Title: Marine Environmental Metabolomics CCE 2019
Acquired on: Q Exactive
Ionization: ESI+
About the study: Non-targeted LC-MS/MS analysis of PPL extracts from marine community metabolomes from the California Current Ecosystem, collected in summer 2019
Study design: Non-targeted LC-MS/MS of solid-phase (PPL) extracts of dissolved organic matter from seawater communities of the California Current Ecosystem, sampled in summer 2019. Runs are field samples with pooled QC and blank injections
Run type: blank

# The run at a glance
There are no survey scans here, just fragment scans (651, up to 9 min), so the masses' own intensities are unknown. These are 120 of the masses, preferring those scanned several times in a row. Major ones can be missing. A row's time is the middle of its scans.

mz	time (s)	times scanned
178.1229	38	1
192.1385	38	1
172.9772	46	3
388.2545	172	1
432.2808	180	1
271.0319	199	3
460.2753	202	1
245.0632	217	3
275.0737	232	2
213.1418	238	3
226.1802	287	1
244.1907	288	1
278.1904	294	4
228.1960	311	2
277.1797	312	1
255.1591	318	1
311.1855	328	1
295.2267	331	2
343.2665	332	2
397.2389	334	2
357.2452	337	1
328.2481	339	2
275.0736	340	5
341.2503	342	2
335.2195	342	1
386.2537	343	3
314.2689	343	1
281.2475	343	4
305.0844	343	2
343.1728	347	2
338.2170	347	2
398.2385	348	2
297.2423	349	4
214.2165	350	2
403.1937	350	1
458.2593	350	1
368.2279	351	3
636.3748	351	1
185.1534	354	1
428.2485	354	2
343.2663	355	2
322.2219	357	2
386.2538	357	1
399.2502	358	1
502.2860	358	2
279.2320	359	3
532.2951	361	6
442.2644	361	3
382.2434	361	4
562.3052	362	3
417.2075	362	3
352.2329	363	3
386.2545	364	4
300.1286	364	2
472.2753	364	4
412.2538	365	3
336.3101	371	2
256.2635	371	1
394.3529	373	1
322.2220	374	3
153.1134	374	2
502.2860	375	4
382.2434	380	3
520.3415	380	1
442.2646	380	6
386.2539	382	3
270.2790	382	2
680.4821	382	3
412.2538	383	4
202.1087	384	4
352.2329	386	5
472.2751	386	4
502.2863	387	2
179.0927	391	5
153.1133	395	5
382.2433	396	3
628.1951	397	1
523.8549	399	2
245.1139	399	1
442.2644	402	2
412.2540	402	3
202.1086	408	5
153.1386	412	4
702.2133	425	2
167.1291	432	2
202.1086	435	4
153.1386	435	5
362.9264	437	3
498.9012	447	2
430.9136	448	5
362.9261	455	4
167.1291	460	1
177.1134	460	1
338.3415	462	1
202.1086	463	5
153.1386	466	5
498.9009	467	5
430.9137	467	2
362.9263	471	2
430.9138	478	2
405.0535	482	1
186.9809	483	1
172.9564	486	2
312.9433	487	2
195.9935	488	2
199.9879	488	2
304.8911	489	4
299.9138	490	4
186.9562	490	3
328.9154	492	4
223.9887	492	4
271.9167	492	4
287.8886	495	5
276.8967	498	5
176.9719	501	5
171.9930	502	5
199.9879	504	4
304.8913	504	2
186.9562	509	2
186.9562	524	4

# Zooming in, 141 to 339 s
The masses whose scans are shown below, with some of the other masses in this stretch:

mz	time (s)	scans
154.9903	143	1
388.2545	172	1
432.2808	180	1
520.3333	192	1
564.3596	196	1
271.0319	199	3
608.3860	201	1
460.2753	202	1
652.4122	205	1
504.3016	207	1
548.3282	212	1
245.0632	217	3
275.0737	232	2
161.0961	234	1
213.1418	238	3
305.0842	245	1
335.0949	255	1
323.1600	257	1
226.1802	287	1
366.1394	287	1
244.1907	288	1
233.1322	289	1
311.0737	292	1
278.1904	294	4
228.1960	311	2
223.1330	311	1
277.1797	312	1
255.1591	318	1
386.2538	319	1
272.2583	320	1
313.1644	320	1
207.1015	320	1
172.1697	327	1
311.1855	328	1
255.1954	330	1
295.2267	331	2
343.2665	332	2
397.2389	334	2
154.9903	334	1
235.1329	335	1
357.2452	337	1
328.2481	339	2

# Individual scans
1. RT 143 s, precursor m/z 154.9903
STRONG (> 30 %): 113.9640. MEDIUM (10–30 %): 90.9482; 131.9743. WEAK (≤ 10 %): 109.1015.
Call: Reads as iron adduct ion (FeC4H7N2O+).

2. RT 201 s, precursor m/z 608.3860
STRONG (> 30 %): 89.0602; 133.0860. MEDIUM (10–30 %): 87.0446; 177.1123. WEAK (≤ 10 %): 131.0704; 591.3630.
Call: C26H54O14, [M+NH4]+: HO-PEG13-OH or an isomer (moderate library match). OCCOCCOCCOCCOCCOCCOCCOCCOCCOCCOCCOCCOCCO.
Fragment ions:
- 177.1123 C8H17O4+
- 133.0860 C6H13O3+
- 89.0602 C4H9O2+
- 87.0446 C4H7O2+

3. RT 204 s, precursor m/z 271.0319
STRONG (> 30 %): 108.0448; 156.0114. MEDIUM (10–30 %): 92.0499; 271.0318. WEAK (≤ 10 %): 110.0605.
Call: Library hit: sulfamethizole; C9H10N4O2S2; [M+H]+; Cc1nnc(NS(=O)(=O)c2ccc(N)cc2)s1. Regioisomers cannot be ruled out by MS2. (Benzene and substituted derivatives).
Fragment ions:
- 271.0318 C9H11N4O2S2+ (precursor)
- 156.0114 C6H6NO2S+
- 110.0605 C6H8NO+
- 108.0448 C6H6NO+
- 92.0499 C6H6N+

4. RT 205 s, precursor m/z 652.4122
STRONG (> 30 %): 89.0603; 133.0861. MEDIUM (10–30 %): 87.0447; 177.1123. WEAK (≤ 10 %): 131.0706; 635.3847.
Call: Level 3: C28H58O15 | [M+NH4]+ | HO-PEG14-OH or isomer | OCCOCCOCCOCCOCCOCCOCCOCCOCCOCCOCCOCCOCCOCCO.
Fragment ions:
- 177.1123 C8H17O4+
- 133.0861 C6H13O3+
- 131.0706 C6H11O3+
- 89.0603 C4H9O2+
- 87.0447 C4H7O2+

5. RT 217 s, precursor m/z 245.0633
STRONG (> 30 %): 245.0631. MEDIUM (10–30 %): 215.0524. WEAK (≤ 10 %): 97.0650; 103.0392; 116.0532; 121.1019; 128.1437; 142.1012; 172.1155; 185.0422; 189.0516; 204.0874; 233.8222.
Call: Ion formula probably C8H14NaO7+.
Fragment ions:
- 245.0631 C8H14NaO7+ (precursor)
- 215.0524 C7H12NaO6+
- 185.0422 C6H10NaO5+
- 103.0392 C4H7O3+
- 97.0650 C6H9O+
Chance of each structure for C8H14O7 [M+Na]+:
- 0.09 acetyloxymethoxymethoxymethoxymethyl acetate, CC(=O)OCOCOCOCOC(C)=O
- 0.07 O=C(CCOCCC(=O)OCO)OCO (in silico)
- 0.84 something else

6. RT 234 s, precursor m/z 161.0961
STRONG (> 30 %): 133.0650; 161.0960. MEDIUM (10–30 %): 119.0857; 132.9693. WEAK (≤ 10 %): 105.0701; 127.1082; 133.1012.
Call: The ion is C11H13O+.
Fragment ions:
- 161.0960 C11H13O+ (precursor)
- 133.1012 C10H13+
- 133.0650 C9H9O+
- 119.0857 C9H11+
- 105.0701 C8H9+
Chance of each structure for C11H14O2 [M+H-H2O]+:
- 0.44 Ethyl 3-phenylpropionate, CCOC(=O)CCc1ccccc1
- 0.56 something else

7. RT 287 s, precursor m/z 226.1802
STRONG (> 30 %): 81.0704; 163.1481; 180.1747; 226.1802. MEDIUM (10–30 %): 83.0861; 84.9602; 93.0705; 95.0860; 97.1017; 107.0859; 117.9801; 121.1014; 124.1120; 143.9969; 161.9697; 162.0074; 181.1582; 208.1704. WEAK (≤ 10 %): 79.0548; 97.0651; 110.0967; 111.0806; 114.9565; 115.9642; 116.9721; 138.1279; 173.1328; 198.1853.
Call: The ion is C13H24NO2+.
Fragment ions:
- 226.1802 C13H24NO2+ (precursor)
- 208.1704 C13H22NO+
- 198.1853 C12H24NO+
- 180.1747 C12H22N+
- 173.1328 C13H17+
- 163.1481 C12H19+
- 138.1279 C9H16N+
- 124.1120 C8H14N+
- 121.1014 C9H13+
- 111.0806 C7H11O+
- 110.0967 C7H12N+
- 107.0859 C8H11+
- 97.1017 C7H13+
- 97.0651 C6H9O+
- 95.0860 C7H11+
- 93.0705 C7H9+
- 83.0861 C6H11+
- 81.0704 C6H9+
- 79.0548 C6H7+

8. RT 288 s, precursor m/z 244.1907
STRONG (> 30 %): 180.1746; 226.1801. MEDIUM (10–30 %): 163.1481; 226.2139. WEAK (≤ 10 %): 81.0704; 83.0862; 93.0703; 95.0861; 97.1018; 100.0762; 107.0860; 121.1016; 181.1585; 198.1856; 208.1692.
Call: Ion C13H26NO3+, likely [M+H]+ of C13H25NO3; structure open. Likely class: Fatty Acyls.
Fragment ions:
- 226.1801 C13H24NO2+
- 208.1692 C13H22NO+
- 198.1856 C12H24NO+
- 181.1585 C12H21O+
- 180.1746 C12H22N+
- 163.1481 C12H19+
- 121.1016 C9H13+
- 107.0860 C8H11+
- 100.0762 C5H10NO+
- 97.1018 C7H13+
- 95.0861 C7H11+
- 93.0703 C7H9+
- 83.0862 C6H11+
- 81.0704 C6H9+
Chance of each structure for C13H25NO3 [M+H]+:
- 0.21 13-amino-13-oxotridecanoic acid, NC(=O)CCCCCCCCCCCC(=O)O (in silico)
- 0.79 something else

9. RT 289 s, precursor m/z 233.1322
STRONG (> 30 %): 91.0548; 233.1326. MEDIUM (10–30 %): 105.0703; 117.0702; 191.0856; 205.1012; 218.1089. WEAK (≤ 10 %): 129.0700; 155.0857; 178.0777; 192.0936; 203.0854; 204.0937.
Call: The ion is C18H17+.
Fragment ions:
- 233.1326 C18H17+ (precursor)
- 218.1089 C17H14+•
- 205.1012 C16H13+
- 203.0854 C16H11+
- 191.0856 C15H11+
- 155.0857 C12H11+
- 129.0700 C10H9+
- 117.0702 C9H9+
- 105.0703 C8H9+
- 91.0548 C7H7+

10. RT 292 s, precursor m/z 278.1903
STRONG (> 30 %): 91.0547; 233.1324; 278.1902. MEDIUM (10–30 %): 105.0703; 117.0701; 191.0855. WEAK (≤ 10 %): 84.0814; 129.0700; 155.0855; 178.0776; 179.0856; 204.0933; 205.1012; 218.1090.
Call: Neutral formula C20H23N ([M+H]+); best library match Amitriptyline, SMILES CN(C)CCC=C1c2ccccc2CCc2ccccc21. (Benzenoids / Dibenzocycloheptenes).
Fragment ions:
- 278.1902 C20H24N+ (precursor)
- 233.1324 C18H17+
- 218.1090 C17H14+•
- 205.1012 C16H13+
- 191.0855 C15H11+
- 179.0856 C14H11+
- 155.0855 C12H11+
- 129.0700 C10H9+
- 117.0701 C9H9+
- 105.0703 C8H9+
- 91.0547 C7H7+ benzyl/tropylium
- 84.0814 C5H10N+

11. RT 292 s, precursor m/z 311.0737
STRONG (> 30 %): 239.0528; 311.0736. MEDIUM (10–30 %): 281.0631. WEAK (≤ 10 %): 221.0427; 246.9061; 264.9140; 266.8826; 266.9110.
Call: Ion C12H16NaO8+, likely [M+Na]+ of C12H16O8; structure open.
Fragment ions:
- 311.0736 C12H16NaO8+ (precursor)
- 281.0631 C11H14NaO7+
- 239.0528 C9H12NaO6+
- 221.0427 C9H10NaO5+

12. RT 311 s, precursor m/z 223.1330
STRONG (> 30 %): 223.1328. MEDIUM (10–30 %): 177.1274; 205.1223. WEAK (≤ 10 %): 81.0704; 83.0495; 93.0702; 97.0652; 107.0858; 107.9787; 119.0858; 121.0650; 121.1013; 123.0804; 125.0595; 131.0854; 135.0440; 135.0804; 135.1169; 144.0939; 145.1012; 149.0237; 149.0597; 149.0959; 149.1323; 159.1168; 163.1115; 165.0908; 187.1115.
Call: Ion formula probably C13H19O3+. The call may need more than this one scan.
Fragment ions:
- 223.1328 C13H19O3+ (precursor)
- 205.1223 C13H17O2+
- 187.1115 C13H15O+
- 177.1274 C12H17O+
- 165.0908 C10H13O2+
- 163.1115 C11H15O+
- 159.1168 C12H15+
- 149.1323 C11H17+
- 149.0959 C10H13O+
- 149.0597 C9H9O2+
- 145.1012 C11H13+
- 135.1169 C10H15+
- 135.0804 C9H11O+
- 135.0440 C8H7O2+
- 131.0854 C10H11+
- 125.0595 C7H9O2+
- 123.0804 C8H11O+
- 121.1013 C9H13+
- 121.0650 C8H9O+
- 119.0858 C9H11+
- 107.0858 C8H11+
- 97.0652 C6H9O+
- 93.0702 C7H9+
- 83.0495 C5H7O+
- 81.0704 C6H9+

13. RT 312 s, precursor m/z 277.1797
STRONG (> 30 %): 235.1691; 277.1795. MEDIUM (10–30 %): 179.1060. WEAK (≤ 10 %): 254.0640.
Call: Ion formula probably C17H25O3+.
Fragment ions:
- 277.1795 C17H25O3+ (precursor)
- 235.1691 C15H23O2+

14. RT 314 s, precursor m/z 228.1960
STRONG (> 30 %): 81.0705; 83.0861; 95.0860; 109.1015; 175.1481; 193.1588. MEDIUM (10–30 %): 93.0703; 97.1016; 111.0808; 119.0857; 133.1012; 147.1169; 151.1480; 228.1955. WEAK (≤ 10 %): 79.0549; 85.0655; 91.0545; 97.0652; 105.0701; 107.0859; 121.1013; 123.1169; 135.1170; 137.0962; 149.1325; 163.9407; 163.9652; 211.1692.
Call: The ion is C13H26NO2+. Likely class: Fatty Acyls.
Fragment ions:
- 228.1955 C13H26NO2+ (precursor)
- 211.1692 C13H23O2+
- 193.1588 C13H21O+
- 175.1481 C13H19+
- 151.1480 C11H19+
- 149.1325 C11H17+
- 147.1169 C11H15+
- 135.1170 C10H15+
- 133.1012 C10H13+
- 123.1169 C9H15+
- 121.1013 C9H13+
- 119.0857 C9H11+
- 111.0808 C7H11O+
- 109.1015 C8H13+
- 107.0859 C8H11+
- 105.0701 C8H9+
- 97.1016 C7H13+
- 97.0652 C6H9O+
- 95.0860 C7H11+
- 93.0703 C7H9+
- 91.0545 C7H7+
- 85.0655 C5H9O+
- 83.0861 C6H11+
- 81.0705 C6H9+
- 79.0549 C6H7+

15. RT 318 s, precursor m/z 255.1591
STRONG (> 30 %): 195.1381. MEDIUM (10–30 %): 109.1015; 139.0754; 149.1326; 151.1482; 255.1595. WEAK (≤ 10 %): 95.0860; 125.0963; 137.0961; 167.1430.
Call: The ion is C14H23O4+.
Fragment ions:
- 255.1595 C14H23O4+ (precursor)
- 195.1381 C12H19O2+
- 167.1430 C11H19O+
- 151.1482 C11H19+
- 149.1326 C11H17+
- 139.0754 C8H11O2+
- 137.0961 C9H13O+
- 125.0963 C8H13O+
- 109.1015 C8H13+
- 95.0860 C7H11+

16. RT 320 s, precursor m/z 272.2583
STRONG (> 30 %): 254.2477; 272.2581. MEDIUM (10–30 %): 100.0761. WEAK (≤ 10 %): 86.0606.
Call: Ion C16H34NO2+, likely [M+H]+ of C16H33NO2; structure open.
Fragment ions:
- 272.2581 C16H34NO2+ (precursor)
- 254.2477 C16H32NO+
- 100.0761 C5H10NO+
- 86.0606 C4H8NO+
Chance of each structure for C16H33NO2 [M+H]+:
- 0.11 CCCCCCCCCCCCN1CCOC(O)C1 (in silico)
- 0.89 something else

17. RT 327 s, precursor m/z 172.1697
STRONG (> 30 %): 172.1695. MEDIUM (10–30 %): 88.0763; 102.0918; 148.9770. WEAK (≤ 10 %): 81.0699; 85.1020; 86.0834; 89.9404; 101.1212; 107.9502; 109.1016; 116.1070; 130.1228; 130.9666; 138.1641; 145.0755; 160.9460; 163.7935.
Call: Ion C10H22NO+, likely [M+H]+ of C10H21NO; structure open.
Fragment ions:
- 172.1695 C10H22NO+ (precursor)
- 130.1228 C7H16NO+
- 116.1070 C6H14NO+
- 109.1016 C8H13+
- 102.0918 C5H12NO+
- 88.0763 C4H10NO+
- 85.1020 C6H13+
- 81.0699 C6H9+
Chance of each structure for C10H21NO [M+H]+:
- 0.12 Decanamide, CCCCCCCCCC(N)=O
- 0.07 N,N-Dimethyloctanamide, CCCCCCCC(=O)N(C)C
- 0.81 something else

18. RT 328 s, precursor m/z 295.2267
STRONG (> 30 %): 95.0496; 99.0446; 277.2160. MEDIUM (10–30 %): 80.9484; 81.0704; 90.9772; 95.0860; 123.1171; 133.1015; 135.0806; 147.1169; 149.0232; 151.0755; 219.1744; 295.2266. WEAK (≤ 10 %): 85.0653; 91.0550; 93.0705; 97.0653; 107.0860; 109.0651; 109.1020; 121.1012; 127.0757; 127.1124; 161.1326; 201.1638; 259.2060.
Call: The ion is C18H31O3+.
Fragment ions:
- 295.2266 C18H31O3+ (precursor)
- 277.2160 C18H29O2+
- 259.2060 C18H27O+
- 219.1744 C15H23O+
- 201.1638 C15H21+
- 161.1326 C12H17+
- 151.0755 C9H11O2+
- 147.1169 C11H15+
- 135.0806 C9H11O+
- 133.1015 C10H13+
- 127.1124 C8H15O+
- 127.0757 C7H11O2+
- 123.1171 C9H15+
- 121.1012 C9H13+
- 109.1020 C8H13+
- 109.0651 C7H9O+
- 107.0860 C8H11+
- 99.0446 C5H7O2+
- 97.0653 C6H9O+
- 95.0860 C7H11+
- 95.0496 C6H7O+
- 93.0705 C7H9+
- 91.0550 C7H7+
- 85.0653 C5H9O+
- 81.0704 C6H9+

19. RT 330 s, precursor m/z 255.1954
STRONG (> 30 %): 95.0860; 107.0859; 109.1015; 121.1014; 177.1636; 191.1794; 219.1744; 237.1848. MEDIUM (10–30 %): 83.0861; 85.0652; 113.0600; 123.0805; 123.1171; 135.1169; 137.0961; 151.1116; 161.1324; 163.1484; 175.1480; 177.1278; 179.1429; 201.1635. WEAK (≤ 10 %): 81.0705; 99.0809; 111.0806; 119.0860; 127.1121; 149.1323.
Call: The ion is C15H27O3+.
Fragment ions:
- 237.1848 C15H25O2+
- 219.1744 C15H23O+
- 201.1635 C15H21+
- 191.1794 C14H23+
- 179.1429 C12H19O+
- 177.1636 C13H21+
- 177.1278 C12H17O+
- 175.1480 C13H19+
- 163.1484 C12H19+
- 161.1324 C12H17+
- 151.1116 C10H15O+
- 149.1323 C11H17+
- 137.0961 C9H13O+
- 135.1169 C10H15+
- 127.1121 C8H15O+
- 123.1171 C9H15+
- 123.0805 C8H11O+
- 121.1014 C9H13+
- 119.0860 C9H11+
- 113.0600 C6H9O2+
- 111.0806 C7H11O+
- 109.1015 C8H13+
- 107.0859 C8H11+
- 99.0809 C6H11O+
- 95.0860 C7H11+
- 85.0652 C5H9O+
- 83.0861 C6H11+
- 81.0705 C6H9+

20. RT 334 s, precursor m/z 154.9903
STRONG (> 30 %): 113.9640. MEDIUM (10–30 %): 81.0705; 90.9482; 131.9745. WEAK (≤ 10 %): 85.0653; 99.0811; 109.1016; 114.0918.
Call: Reads as iron adduct ion (FeC4H7N2O+).

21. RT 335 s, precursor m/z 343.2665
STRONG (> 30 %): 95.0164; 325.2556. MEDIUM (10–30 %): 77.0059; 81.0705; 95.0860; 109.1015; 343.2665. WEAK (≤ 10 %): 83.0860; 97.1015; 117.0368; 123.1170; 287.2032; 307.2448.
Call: Ion C20H39O2S+, likely [M+H]+ of C20H38O2S; structure open.
Fragment ions:
- 343.2665 C20H39O2S+ (precursor)
- 123.1170 C9H15+
- 117.0368 C5H9OS+
- 109.1015 C8H13+
- 97.1015 C7H13+
- 95.0860 C7H11+
- 95.0164 C2H7O2S+
- 83.0860 C6H11+
- 81.0705 C6H9+
- 77.0059 C2H5OS+
Chance of each structure for C20H38O2S [M+H]+:
- 0.18 CCCCCC=CCC=CCCCCCCCCS(=O)CCO (in silico)
- 0.82 something else

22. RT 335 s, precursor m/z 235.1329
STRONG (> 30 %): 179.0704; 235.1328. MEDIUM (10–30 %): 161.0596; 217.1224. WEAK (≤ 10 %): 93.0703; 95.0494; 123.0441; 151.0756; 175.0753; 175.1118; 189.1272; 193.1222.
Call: The ion is C14H19O3+.
Fragment ions:
- 235.1328 C14H19O3+ (precursor)
- 217.1224 C14H17O2+
- 193.1222 C12H17O2+
- 189.1272 C13H17O+
- 179.0704 C10H11O3+
- 175.1118 C12H15O+
- 175.0753 C11H11O2+
- 161.0596 C10H9O2+
- 151.0756 C9H11O2+
- 123.0441 C7H7O2+
- 95.0494 C6H7O+
- 93.0703 C7H9+

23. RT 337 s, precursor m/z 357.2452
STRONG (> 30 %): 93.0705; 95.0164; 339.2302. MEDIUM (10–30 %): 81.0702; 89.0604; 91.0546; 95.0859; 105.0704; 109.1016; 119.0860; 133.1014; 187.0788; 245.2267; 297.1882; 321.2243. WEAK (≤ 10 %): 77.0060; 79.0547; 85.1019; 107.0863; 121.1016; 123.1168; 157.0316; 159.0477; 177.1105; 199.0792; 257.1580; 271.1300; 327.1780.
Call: Losses from the precursor: 2 H2O to 321.2243. By mass alone: 133.1014 C10H13+, 123.1168 C9H15+, 121.1016 C9H13+, 119.0860 C9H11+, 109.1016 C8H13+, 107.0863 C8H11+, 105.0704 C8H9+, 95.0859 C7H11+, 93.0705 C7H9+, 91.0546 C7H7+, 89.0604 C4H9O2+, 85.1019 C6H13+, 81.0702 C6H9+, 79.0547 C6H7+. Often a marker: 91.0546 (benzyl or tropylium), 89.0604 (polyethylene glycol unit); isomers are possible.

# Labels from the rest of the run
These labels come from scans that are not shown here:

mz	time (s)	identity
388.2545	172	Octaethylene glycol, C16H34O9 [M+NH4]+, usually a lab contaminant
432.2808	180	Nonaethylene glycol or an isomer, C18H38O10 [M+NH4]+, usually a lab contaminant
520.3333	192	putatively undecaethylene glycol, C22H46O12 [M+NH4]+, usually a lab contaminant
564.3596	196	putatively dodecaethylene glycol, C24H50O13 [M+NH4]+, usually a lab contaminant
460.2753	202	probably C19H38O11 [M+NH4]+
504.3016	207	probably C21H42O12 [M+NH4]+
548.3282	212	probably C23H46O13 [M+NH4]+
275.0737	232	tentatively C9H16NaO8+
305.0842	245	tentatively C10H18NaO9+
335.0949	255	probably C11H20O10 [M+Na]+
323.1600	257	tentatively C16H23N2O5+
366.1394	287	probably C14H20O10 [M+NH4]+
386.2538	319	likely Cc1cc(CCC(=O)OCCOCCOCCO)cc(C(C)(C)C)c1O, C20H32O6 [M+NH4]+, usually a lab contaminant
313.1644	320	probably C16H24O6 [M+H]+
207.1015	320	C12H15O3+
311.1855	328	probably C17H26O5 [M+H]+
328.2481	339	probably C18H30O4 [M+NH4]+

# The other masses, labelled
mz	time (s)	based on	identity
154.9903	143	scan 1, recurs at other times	probably an iron adduct ion (perhaps background, or a peak's tail)
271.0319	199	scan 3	putatively sulfamethizole, C9H10N4O2S2 [M+H]+, often an added standard
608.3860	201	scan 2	tentatively HO-PEG13-OH or an isomer, C26H54O14 [M+NH4]+, usually a lab contaminant
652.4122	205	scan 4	tentatively HO-PEG14-OH or an isomer, C28H58O15 [M+NH4]+, usually a lab contaminant
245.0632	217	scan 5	tentatively C8H14NaO7+
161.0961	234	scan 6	C11H13O+
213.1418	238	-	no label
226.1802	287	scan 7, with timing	probably [M+H-H2O]+ of the molecule that gives 244.1907 (C13H25NO3)
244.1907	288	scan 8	probably C13H25NO3 [M+H]+
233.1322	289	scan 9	C18H17+
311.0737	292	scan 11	probably C12H16O8 [M+Na]+
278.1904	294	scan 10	putatively Amitriptyline, C20H23N [M+H]+
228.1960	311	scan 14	C13H26NO2+
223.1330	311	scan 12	tentatively C13H19O3+
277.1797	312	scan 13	tentatively C17H25O3+
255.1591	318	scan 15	C14H23O4+
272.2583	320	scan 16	probably C16H33NO2 [M+H]+
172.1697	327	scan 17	probably C10H21NO [M+H]+
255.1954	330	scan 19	C15H27O3+
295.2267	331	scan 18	C18H31O3+
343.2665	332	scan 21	probably C20H38O2S [M+H]+
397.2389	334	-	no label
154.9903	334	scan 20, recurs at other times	probably an iron adduct ion (perhaps background, or a peak's tail)
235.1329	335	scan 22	C14H19O3+
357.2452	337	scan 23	no label

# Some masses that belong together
- At 288 s, 2 masses probably come from one molecule, C13H25NO3: 244.1907 [M+H]+ and 226.1802 [M+H-H2O]+.